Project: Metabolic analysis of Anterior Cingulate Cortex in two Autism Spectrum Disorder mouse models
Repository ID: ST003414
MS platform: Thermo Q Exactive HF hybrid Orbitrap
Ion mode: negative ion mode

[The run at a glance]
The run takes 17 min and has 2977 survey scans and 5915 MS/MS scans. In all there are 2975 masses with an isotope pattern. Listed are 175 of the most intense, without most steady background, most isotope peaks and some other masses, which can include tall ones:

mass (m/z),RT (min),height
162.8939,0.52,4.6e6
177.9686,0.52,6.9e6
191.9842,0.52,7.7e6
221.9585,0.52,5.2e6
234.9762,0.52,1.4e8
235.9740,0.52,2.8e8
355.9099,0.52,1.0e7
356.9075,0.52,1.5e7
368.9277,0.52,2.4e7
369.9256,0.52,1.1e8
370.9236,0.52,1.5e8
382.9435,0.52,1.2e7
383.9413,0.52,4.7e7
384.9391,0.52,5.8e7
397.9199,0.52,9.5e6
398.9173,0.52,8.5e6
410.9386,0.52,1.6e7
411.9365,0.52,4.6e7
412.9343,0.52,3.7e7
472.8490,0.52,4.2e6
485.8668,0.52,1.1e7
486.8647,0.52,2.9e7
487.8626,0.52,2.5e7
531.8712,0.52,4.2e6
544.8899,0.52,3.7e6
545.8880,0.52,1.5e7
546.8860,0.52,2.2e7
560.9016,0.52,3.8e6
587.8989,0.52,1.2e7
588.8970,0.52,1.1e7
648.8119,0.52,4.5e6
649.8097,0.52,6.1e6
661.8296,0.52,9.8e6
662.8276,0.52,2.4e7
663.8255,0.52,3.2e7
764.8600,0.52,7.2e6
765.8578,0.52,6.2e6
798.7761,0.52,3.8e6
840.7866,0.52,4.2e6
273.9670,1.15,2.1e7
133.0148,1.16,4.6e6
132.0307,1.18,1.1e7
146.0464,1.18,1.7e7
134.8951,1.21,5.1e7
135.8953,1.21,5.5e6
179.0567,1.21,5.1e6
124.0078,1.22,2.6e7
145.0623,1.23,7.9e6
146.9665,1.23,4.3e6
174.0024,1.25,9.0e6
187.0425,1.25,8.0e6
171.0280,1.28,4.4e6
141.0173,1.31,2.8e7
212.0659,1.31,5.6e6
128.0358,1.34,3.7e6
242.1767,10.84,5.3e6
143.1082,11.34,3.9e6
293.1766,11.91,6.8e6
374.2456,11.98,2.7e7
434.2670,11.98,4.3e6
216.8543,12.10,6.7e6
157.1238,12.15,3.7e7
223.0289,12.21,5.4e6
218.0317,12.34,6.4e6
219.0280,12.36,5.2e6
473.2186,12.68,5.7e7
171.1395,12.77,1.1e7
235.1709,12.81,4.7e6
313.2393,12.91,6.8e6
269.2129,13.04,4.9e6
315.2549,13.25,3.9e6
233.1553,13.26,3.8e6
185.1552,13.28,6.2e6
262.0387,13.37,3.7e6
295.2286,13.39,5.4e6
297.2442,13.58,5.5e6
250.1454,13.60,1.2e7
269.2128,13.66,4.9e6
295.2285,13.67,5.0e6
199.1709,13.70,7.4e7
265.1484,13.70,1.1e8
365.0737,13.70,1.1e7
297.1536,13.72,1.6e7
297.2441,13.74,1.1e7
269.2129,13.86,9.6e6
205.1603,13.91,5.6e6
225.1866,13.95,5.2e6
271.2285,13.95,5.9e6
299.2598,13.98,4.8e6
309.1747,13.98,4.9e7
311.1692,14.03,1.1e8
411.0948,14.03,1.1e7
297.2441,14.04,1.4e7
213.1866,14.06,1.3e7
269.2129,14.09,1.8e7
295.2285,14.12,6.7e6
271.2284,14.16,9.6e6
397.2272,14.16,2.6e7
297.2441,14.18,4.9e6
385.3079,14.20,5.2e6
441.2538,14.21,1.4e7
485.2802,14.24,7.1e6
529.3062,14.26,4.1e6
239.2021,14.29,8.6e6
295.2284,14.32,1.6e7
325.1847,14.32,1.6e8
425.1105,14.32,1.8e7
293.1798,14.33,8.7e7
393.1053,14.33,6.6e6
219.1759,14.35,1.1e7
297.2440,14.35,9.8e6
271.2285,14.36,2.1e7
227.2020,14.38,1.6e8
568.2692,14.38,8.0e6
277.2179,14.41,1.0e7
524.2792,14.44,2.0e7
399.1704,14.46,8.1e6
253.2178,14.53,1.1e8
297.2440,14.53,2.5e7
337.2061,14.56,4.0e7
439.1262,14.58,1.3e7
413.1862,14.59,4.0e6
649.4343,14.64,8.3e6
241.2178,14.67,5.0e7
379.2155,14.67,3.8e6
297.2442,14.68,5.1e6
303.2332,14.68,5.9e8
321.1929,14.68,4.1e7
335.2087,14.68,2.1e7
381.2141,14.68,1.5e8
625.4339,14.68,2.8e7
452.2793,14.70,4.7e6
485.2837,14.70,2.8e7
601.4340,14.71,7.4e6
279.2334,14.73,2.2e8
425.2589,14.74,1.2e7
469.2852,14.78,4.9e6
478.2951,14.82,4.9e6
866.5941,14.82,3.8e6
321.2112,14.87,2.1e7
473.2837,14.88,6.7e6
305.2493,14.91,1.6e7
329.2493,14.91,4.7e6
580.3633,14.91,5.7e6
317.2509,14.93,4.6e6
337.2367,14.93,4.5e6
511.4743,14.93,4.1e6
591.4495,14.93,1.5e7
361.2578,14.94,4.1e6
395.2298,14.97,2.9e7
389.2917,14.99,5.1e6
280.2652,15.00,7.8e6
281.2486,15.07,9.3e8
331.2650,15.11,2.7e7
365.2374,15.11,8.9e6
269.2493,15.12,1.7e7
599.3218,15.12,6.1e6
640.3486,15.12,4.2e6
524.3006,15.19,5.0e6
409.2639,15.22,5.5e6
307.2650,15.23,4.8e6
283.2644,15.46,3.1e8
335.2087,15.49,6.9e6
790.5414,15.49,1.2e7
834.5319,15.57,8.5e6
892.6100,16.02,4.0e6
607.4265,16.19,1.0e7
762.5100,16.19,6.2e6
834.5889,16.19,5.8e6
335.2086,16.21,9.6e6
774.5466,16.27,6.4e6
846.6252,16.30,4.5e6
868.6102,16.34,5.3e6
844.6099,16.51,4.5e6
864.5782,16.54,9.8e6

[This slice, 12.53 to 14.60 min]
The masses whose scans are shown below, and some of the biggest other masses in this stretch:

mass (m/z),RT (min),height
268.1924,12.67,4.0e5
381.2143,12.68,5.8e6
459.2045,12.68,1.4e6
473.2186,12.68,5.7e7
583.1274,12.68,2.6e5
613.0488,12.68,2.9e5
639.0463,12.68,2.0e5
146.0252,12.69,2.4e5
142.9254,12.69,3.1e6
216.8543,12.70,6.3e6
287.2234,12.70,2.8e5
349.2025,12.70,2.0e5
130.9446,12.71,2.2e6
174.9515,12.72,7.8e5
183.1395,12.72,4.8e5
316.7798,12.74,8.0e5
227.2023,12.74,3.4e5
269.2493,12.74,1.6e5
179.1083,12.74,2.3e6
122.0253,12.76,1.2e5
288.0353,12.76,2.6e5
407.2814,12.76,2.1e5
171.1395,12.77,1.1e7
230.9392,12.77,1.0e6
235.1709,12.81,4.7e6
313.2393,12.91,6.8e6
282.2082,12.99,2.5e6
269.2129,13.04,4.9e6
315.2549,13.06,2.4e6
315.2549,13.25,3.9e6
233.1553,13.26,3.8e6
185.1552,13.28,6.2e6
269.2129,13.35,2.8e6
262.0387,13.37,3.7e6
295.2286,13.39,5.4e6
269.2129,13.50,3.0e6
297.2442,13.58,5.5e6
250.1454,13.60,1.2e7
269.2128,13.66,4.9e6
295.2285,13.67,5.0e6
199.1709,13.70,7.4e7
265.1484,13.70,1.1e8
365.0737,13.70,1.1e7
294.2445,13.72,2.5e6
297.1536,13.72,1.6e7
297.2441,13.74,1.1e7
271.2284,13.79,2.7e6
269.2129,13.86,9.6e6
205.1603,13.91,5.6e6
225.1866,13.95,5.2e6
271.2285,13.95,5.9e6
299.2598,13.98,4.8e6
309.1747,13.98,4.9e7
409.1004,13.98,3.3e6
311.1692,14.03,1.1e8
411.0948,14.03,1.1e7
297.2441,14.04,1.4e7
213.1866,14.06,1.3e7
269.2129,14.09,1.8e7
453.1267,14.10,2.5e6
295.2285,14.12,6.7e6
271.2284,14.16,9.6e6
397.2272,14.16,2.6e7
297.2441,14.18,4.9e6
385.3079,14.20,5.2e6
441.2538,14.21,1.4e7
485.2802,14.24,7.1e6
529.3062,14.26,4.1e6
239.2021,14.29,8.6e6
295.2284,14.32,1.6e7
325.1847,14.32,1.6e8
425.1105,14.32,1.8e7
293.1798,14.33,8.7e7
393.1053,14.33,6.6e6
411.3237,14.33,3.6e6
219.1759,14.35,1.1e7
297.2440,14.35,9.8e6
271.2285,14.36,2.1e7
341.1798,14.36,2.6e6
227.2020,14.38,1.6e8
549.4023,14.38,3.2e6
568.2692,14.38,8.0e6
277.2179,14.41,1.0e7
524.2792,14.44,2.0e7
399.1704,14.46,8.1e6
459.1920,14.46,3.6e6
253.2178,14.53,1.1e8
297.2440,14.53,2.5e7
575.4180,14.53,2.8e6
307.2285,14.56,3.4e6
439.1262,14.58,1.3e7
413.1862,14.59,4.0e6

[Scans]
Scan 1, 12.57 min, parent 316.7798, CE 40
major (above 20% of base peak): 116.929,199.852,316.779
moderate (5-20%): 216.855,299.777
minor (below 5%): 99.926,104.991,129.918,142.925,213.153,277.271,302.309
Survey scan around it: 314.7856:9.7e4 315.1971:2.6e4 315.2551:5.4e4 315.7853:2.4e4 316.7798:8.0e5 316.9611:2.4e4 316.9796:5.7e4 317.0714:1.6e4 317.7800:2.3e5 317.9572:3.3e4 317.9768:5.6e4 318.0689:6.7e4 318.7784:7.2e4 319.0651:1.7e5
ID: Reads as inorganic or metal-containing ion.

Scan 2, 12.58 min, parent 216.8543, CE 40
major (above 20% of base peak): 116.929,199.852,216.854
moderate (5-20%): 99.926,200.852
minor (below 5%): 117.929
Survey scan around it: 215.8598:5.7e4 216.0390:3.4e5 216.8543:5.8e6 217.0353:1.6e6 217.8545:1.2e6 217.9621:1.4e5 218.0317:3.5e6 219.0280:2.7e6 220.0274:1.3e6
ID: Reads as inorganic or metal-containing ion.

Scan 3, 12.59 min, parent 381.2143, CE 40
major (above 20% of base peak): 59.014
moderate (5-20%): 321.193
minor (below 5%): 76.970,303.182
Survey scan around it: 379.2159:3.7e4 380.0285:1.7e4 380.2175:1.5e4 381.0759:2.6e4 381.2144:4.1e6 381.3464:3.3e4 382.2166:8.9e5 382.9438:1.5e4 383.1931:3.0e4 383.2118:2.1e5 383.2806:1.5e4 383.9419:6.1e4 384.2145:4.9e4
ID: Precursor ion composition C17H33O9-; no structure assigned.
Annotated peaks:
- m/z 59.014 C2H3O2-
- m/z 321.193 C15H29O7- (loss of C2H4O2)

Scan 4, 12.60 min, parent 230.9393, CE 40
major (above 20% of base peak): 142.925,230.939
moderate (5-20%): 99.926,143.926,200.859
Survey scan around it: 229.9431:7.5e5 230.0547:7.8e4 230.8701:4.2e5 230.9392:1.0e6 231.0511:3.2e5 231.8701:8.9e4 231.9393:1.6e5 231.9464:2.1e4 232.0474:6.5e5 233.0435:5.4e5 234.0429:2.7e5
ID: Reads as inorganic or metal-containing ion.

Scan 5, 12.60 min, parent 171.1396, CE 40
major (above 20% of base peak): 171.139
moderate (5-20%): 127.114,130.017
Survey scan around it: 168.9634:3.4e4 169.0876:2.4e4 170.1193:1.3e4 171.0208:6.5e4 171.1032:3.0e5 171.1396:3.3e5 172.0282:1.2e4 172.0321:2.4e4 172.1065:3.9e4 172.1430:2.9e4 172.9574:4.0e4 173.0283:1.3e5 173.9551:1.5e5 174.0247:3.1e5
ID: Composition C10H19O2-; not identified further. This scan alone may not settle the call. The spectrum may be mixed.
Annotated peaks:
- m/z 127.114 C8H15O- (loss of C2H4O)
- m/z 171.139 precursor

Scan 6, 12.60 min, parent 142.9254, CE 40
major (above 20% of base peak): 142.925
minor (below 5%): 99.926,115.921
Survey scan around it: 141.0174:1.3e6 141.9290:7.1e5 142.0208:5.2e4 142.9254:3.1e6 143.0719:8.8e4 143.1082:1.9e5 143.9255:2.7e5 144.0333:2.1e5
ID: Best ion formula, uncertain: C3BrN2-.

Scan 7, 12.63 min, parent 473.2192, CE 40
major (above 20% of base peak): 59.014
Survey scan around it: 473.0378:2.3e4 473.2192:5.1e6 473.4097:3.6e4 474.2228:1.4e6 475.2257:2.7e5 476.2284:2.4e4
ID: Best ion formula, uncertain: C26H33O8-.
Annotated peaks:
- m/z 59.014 C2H3O2-
Candidates for C24H30O6 [M+CH3COO]-, with the chance of each:
- CC(=O)OCC(=O)C1(O)C(C)CC2C3CCC4=CC(=O)C=CC4(C)C3C(=O)CC21C 11%
- not listed 89%

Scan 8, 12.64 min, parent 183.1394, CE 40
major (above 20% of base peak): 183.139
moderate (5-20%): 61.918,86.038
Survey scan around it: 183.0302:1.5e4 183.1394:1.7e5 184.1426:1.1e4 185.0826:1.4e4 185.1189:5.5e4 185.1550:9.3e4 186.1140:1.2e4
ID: Best ion formula, uncertain: C11H19O2-. This scan alone may not settle the call.

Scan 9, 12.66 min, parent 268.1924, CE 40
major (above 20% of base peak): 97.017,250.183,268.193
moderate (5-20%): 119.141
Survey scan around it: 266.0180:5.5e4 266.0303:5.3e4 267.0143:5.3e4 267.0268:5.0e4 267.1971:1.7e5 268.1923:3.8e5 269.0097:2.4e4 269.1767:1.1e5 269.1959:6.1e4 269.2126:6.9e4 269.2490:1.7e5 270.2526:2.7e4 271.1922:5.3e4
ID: Composition C15H26NO3-; not identified further. This scan alone may not settle the call.

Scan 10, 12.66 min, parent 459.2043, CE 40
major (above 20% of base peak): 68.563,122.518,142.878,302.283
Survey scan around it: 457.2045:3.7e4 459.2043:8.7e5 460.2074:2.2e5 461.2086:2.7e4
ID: Best ion formula, uncertain: C25H31O8-. This scan alone may not settle the call. Much of the strong signal is not assigned to this ion.

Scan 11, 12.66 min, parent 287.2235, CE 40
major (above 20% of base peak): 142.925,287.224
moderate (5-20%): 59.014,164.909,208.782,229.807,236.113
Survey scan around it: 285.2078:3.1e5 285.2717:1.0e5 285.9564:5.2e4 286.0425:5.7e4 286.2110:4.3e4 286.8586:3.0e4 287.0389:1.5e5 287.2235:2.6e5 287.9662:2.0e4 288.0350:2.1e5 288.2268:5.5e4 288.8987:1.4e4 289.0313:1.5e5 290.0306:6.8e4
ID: Best ion formula, uncertain: C16H31O4-. This scan alone may not settle the call.

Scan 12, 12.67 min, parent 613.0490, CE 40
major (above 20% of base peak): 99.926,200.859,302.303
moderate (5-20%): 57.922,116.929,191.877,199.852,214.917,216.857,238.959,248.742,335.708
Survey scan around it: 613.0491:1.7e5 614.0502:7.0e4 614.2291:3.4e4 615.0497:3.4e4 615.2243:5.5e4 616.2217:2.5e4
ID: Reads as inorganic or metal-containing ion.

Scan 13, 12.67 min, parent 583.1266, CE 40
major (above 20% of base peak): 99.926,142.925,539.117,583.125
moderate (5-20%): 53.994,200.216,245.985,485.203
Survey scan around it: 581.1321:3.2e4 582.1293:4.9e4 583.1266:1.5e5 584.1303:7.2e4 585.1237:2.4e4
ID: Reads as inorganic or metal-containing ion.

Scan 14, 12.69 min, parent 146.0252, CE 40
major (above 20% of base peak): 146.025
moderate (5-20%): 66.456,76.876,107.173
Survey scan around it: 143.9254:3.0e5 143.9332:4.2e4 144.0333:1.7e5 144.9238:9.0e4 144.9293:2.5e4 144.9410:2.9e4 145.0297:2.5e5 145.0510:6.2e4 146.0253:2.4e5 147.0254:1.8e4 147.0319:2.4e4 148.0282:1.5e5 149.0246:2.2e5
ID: Best ion formula, uncertain: C8H4NO2-. This scan alone may not settle the call.

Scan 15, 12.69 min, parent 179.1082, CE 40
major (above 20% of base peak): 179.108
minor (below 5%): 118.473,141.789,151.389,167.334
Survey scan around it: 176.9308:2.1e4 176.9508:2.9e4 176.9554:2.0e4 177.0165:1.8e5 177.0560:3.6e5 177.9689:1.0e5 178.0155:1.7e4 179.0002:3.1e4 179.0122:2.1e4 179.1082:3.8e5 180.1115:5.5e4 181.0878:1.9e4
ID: Composition C11H15O2-; not identified further. This scan alone may not settle the call.

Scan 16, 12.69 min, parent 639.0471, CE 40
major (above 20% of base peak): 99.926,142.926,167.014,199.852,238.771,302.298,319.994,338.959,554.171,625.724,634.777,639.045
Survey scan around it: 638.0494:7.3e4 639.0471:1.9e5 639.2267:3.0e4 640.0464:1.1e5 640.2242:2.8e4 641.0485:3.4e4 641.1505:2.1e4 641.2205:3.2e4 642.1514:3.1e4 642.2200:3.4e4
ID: Reads as inorganic or metal-containing ion.

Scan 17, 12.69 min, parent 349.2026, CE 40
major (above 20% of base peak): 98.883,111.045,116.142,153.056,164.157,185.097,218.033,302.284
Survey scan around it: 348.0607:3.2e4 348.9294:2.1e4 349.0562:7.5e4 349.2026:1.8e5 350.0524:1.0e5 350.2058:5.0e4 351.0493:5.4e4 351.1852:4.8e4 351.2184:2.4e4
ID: Best ion formula, uncertain: C20H29O5-. This scan alone may not settle the call.
Annotated peaks:
- m/z 111.045 C6H7O2-
- m/z 153.056 C8H9O3-
- m/z 185.097 C13H13O-

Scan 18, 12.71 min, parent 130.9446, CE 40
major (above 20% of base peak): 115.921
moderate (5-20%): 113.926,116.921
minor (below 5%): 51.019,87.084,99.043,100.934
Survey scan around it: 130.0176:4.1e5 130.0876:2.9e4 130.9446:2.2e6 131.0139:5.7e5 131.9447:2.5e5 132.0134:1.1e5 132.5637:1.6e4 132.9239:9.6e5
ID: Reads as inorganic or metal-containing ion.

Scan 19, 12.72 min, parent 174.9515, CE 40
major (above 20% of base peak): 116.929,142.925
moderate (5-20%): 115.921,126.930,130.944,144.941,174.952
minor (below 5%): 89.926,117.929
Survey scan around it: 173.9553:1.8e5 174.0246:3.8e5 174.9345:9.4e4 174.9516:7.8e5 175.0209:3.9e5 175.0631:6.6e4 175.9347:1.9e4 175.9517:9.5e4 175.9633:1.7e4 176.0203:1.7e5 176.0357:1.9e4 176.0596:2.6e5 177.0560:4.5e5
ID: Reads as inorganic or metal-containing ion.

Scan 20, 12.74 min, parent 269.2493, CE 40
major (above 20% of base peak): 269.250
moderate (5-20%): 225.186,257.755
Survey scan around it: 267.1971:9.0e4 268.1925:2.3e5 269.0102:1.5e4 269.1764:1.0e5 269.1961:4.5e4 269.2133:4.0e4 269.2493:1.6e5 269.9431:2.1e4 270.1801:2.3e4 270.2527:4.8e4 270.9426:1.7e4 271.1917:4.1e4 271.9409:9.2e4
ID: Composition C17H33O2-; not identified further. This scan alone may not settle the call. The spectrum may be mixed.
Annotated peaks:
- m/z 225.186 C14H25O2- (loss of C3H8)
- m/z 269.250 precursor

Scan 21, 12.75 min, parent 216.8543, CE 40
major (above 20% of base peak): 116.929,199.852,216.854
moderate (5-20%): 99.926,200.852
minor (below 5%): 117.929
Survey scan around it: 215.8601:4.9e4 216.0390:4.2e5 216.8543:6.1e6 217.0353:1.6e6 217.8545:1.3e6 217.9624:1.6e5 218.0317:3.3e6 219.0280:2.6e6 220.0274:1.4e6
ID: Reads as inorganic or metal-containing ion.

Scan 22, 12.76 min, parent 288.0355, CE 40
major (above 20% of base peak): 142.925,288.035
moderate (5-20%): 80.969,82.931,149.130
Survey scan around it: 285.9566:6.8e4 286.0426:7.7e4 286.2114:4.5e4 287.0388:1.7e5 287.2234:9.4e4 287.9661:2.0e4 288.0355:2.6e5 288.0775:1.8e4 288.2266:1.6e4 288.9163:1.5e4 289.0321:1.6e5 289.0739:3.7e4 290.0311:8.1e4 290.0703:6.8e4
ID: Reads as inorganic or metal-containing ion.

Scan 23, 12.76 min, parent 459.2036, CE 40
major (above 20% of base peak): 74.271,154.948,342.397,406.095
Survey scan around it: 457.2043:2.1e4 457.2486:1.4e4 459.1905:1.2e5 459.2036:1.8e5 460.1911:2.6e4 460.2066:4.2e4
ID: Best ion formula, uncertain: C25H31O8-. This scan alone may not settle the call. Much of the strong signal is not assigned to this ion.

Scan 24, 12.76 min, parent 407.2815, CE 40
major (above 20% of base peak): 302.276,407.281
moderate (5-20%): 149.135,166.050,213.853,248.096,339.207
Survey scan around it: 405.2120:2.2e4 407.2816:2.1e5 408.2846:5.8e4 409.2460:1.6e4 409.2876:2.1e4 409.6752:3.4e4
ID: Best ion formula, uncertain: C24H39O5-.

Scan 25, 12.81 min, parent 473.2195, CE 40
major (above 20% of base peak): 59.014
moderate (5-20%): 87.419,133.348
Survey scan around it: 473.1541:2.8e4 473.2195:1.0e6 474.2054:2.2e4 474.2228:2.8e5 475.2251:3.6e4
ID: Best ion formula, uncertain: C26H33O8-. This scan alone may not settle the call.
Annotated peaks:
- m/z 59.014 C2H3O2-

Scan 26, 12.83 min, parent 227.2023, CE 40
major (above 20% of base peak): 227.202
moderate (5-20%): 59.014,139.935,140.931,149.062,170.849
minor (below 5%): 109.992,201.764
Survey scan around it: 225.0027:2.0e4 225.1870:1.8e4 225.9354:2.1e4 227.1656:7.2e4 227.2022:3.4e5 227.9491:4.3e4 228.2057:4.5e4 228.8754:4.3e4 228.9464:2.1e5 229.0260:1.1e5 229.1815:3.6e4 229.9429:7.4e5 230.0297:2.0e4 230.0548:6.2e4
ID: C14H27O2-; most likely C14H28O2 as [M-H]-. No structure assigned.

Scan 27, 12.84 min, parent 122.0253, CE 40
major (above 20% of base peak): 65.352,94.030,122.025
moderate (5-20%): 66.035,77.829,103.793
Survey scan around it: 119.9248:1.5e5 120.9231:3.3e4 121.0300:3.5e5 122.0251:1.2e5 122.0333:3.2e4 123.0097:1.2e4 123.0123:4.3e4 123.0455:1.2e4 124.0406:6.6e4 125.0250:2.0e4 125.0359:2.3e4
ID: C6H4NO2-; most likely C6H5NO2 as [M-H]-. No structure assigned.
Annotated peaks:
- m/z 66.035 C4H4N- (loss of C2O2)
- m/z 94.030 C5H4NO- (loss of CO)
- m/z 122.025 precursor
Candidates for C6H5NO2 [M-H]-, with the chance of each:
- 1H-pyrrole-2,5-dicarbaldehyde, O=Cc1ccc(C=O)[nH]1 12%
- 1H-pyrrole-2,4-dicarbaldehyde, O=Cc1c[nH]c(C=O)c1 6%
- not listed 82%

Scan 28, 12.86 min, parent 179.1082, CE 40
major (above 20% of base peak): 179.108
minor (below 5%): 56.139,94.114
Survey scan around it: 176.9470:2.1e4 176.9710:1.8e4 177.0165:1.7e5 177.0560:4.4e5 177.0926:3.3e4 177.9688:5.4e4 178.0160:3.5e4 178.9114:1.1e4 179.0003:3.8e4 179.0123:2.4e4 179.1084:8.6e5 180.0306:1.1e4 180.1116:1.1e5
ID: Composition C11H15O2-; not identified further. This scan alone may not settle the call.

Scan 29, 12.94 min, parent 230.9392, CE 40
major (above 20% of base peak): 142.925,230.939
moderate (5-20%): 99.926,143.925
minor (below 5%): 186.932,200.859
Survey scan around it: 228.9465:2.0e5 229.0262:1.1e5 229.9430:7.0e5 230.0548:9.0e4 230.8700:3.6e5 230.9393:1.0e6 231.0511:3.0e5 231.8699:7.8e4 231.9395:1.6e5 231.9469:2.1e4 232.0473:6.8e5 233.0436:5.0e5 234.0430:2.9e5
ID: Reads as inorganic or metal-containing ion.

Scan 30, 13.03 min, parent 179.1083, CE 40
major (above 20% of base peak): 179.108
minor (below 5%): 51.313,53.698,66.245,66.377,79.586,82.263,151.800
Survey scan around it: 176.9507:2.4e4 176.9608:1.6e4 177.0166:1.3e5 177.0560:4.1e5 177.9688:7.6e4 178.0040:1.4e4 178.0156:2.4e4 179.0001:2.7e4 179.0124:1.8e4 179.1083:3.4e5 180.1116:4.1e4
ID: Best ion formula, uncertain: C11H15O2-. This scan alone may not settle the call.

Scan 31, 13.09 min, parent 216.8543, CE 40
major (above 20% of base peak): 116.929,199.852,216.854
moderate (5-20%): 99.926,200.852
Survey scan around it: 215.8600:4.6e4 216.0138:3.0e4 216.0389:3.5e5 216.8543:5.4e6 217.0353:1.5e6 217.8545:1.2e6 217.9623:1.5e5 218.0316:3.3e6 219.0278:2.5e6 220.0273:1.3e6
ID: Reads as inorganic or metal-containing ion.

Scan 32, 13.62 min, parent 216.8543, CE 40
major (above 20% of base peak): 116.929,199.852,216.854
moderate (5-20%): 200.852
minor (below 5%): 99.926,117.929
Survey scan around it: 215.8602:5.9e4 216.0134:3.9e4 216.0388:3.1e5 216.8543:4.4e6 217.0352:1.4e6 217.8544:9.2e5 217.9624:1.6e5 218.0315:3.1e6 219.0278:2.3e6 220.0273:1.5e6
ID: Reads as inorganic or metal-containing ion.

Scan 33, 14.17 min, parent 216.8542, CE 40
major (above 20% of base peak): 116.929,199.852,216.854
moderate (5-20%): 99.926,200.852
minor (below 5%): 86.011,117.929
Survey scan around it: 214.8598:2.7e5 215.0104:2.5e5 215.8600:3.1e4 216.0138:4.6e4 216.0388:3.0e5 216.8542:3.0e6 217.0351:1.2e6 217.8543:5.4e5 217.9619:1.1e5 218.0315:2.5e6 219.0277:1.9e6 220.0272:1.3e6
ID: Reads as inorganic or metal-containing ion.

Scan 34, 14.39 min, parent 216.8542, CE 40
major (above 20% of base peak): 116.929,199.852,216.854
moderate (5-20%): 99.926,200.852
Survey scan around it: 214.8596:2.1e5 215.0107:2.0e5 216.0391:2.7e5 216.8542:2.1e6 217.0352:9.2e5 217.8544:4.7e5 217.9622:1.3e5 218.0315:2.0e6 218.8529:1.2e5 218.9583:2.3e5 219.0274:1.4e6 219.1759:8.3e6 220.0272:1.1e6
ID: Reads as inorganic or metal-containing ion.

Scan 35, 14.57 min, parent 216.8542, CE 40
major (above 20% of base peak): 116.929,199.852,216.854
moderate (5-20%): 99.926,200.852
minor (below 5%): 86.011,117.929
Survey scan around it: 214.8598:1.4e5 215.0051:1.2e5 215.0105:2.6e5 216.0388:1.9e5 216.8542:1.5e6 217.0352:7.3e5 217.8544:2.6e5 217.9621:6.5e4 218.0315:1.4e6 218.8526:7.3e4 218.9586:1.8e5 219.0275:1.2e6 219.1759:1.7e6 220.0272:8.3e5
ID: Reads as inorganic or metal-containing ion.

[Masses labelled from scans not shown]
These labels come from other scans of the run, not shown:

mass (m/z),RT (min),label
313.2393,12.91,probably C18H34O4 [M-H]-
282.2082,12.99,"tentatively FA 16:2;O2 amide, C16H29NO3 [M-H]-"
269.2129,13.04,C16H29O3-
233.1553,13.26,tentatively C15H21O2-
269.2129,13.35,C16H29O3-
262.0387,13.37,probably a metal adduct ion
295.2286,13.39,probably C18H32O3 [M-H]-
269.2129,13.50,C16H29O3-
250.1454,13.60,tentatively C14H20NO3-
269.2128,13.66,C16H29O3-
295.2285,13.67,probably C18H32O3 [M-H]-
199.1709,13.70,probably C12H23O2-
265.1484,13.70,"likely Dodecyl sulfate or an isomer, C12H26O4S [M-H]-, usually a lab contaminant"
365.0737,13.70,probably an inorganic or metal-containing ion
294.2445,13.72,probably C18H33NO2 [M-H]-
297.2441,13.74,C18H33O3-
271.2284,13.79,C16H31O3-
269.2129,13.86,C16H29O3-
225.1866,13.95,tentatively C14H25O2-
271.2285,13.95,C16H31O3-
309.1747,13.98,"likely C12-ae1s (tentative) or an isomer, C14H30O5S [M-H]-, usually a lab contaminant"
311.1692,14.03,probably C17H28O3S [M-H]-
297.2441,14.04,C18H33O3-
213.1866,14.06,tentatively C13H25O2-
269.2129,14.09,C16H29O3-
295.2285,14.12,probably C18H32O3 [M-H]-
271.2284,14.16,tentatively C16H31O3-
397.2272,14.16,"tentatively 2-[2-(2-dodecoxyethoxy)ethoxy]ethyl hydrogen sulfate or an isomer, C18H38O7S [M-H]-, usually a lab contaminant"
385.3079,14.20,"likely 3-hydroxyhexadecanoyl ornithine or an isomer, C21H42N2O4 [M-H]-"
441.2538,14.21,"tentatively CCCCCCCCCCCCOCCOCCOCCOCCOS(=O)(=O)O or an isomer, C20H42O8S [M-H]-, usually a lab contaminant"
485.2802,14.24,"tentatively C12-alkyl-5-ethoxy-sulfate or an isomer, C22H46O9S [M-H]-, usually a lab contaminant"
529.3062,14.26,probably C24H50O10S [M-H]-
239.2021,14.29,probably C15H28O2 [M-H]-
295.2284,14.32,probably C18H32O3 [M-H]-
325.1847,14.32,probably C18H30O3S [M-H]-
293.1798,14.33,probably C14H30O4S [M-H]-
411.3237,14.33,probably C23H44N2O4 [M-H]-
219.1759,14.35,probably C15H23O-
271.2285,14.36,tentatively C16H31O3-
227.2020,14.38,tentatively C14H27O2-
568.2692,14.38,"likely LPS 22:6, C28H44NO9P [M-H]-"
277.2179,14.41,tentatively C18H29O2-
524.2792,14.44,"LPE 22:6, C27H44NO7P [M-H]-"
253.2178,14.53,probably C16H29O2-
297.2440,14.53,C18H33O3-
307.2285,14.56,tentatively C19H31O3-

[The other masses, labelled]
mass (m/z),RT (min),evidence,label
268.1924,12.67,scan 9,probably C15H26NO3-
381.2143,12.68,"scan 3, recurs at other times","C17H33O9- (perhaps background, or a peak's tail)"
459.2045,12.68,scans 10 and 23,tentatively C25H31O8- (the spectrum may be mixed)
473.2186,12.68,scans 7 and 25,tentatively C26H33O8-
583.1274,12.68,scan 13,probably an inorganic or metal-containing ion
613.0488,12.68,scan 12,probably an inorganic or metal-containing ion
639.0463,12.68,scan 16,probably an inorganic or metal-containing ion
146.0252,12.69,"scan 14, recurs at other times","tentatively C8H4NO2- (perhaps background, or a peak's tail)"
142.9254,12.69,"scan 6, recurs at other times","tentatively C3BrN2- (perhaps background, or a peak's tail)"
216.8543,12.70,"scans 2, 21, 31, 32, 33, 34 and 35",probably an inorganic or metal-containing ion
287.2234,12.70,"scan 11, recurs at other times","tentatively C16H31O4- (perhaps background, or a peak's tail)"
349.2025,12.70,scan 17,tentatively C20H29O5-
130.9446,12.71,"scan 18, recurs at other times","probably an inorganic or metal-containing ion (perhaps background, or a peak's tail)"
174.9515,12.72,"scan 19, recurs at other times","probably an inorganic or metal-containing ion (perhaps background, or a peak's tail)"
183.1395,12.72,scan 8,tentatively C11H19O2-
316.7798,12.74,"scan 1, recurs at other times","probably an inorganic or metal-containing ion (perhaps background, or a peak's tail)"
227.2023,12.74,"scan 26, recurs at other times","probably C14H28O2 [M-H]- (perhaps background, or a peak's tail)"
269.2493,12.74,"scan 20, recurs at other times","probably C17H33O2- (the spectrum may be mixed) (perhaps background, or a peak's tail)"
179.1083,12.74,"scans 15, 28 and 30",probably C11H15O2-
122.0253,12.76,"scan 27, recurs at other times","probably C6H5NO2 [M-H]- (perhaps background, or a peak's tail)"
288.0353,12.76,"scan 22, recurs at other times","probably an inorganic or metal-containing ion (perhaps background, or a peak's tail)"
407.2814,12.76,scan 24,tentatively C24H39O5-
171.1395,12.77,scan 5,probably C10H19O2- (the spectrum may be mixed)
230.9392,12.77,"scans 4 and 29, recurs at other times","probably an inorganic or metal-containing ion (perhaps background, or a peak's tail)"
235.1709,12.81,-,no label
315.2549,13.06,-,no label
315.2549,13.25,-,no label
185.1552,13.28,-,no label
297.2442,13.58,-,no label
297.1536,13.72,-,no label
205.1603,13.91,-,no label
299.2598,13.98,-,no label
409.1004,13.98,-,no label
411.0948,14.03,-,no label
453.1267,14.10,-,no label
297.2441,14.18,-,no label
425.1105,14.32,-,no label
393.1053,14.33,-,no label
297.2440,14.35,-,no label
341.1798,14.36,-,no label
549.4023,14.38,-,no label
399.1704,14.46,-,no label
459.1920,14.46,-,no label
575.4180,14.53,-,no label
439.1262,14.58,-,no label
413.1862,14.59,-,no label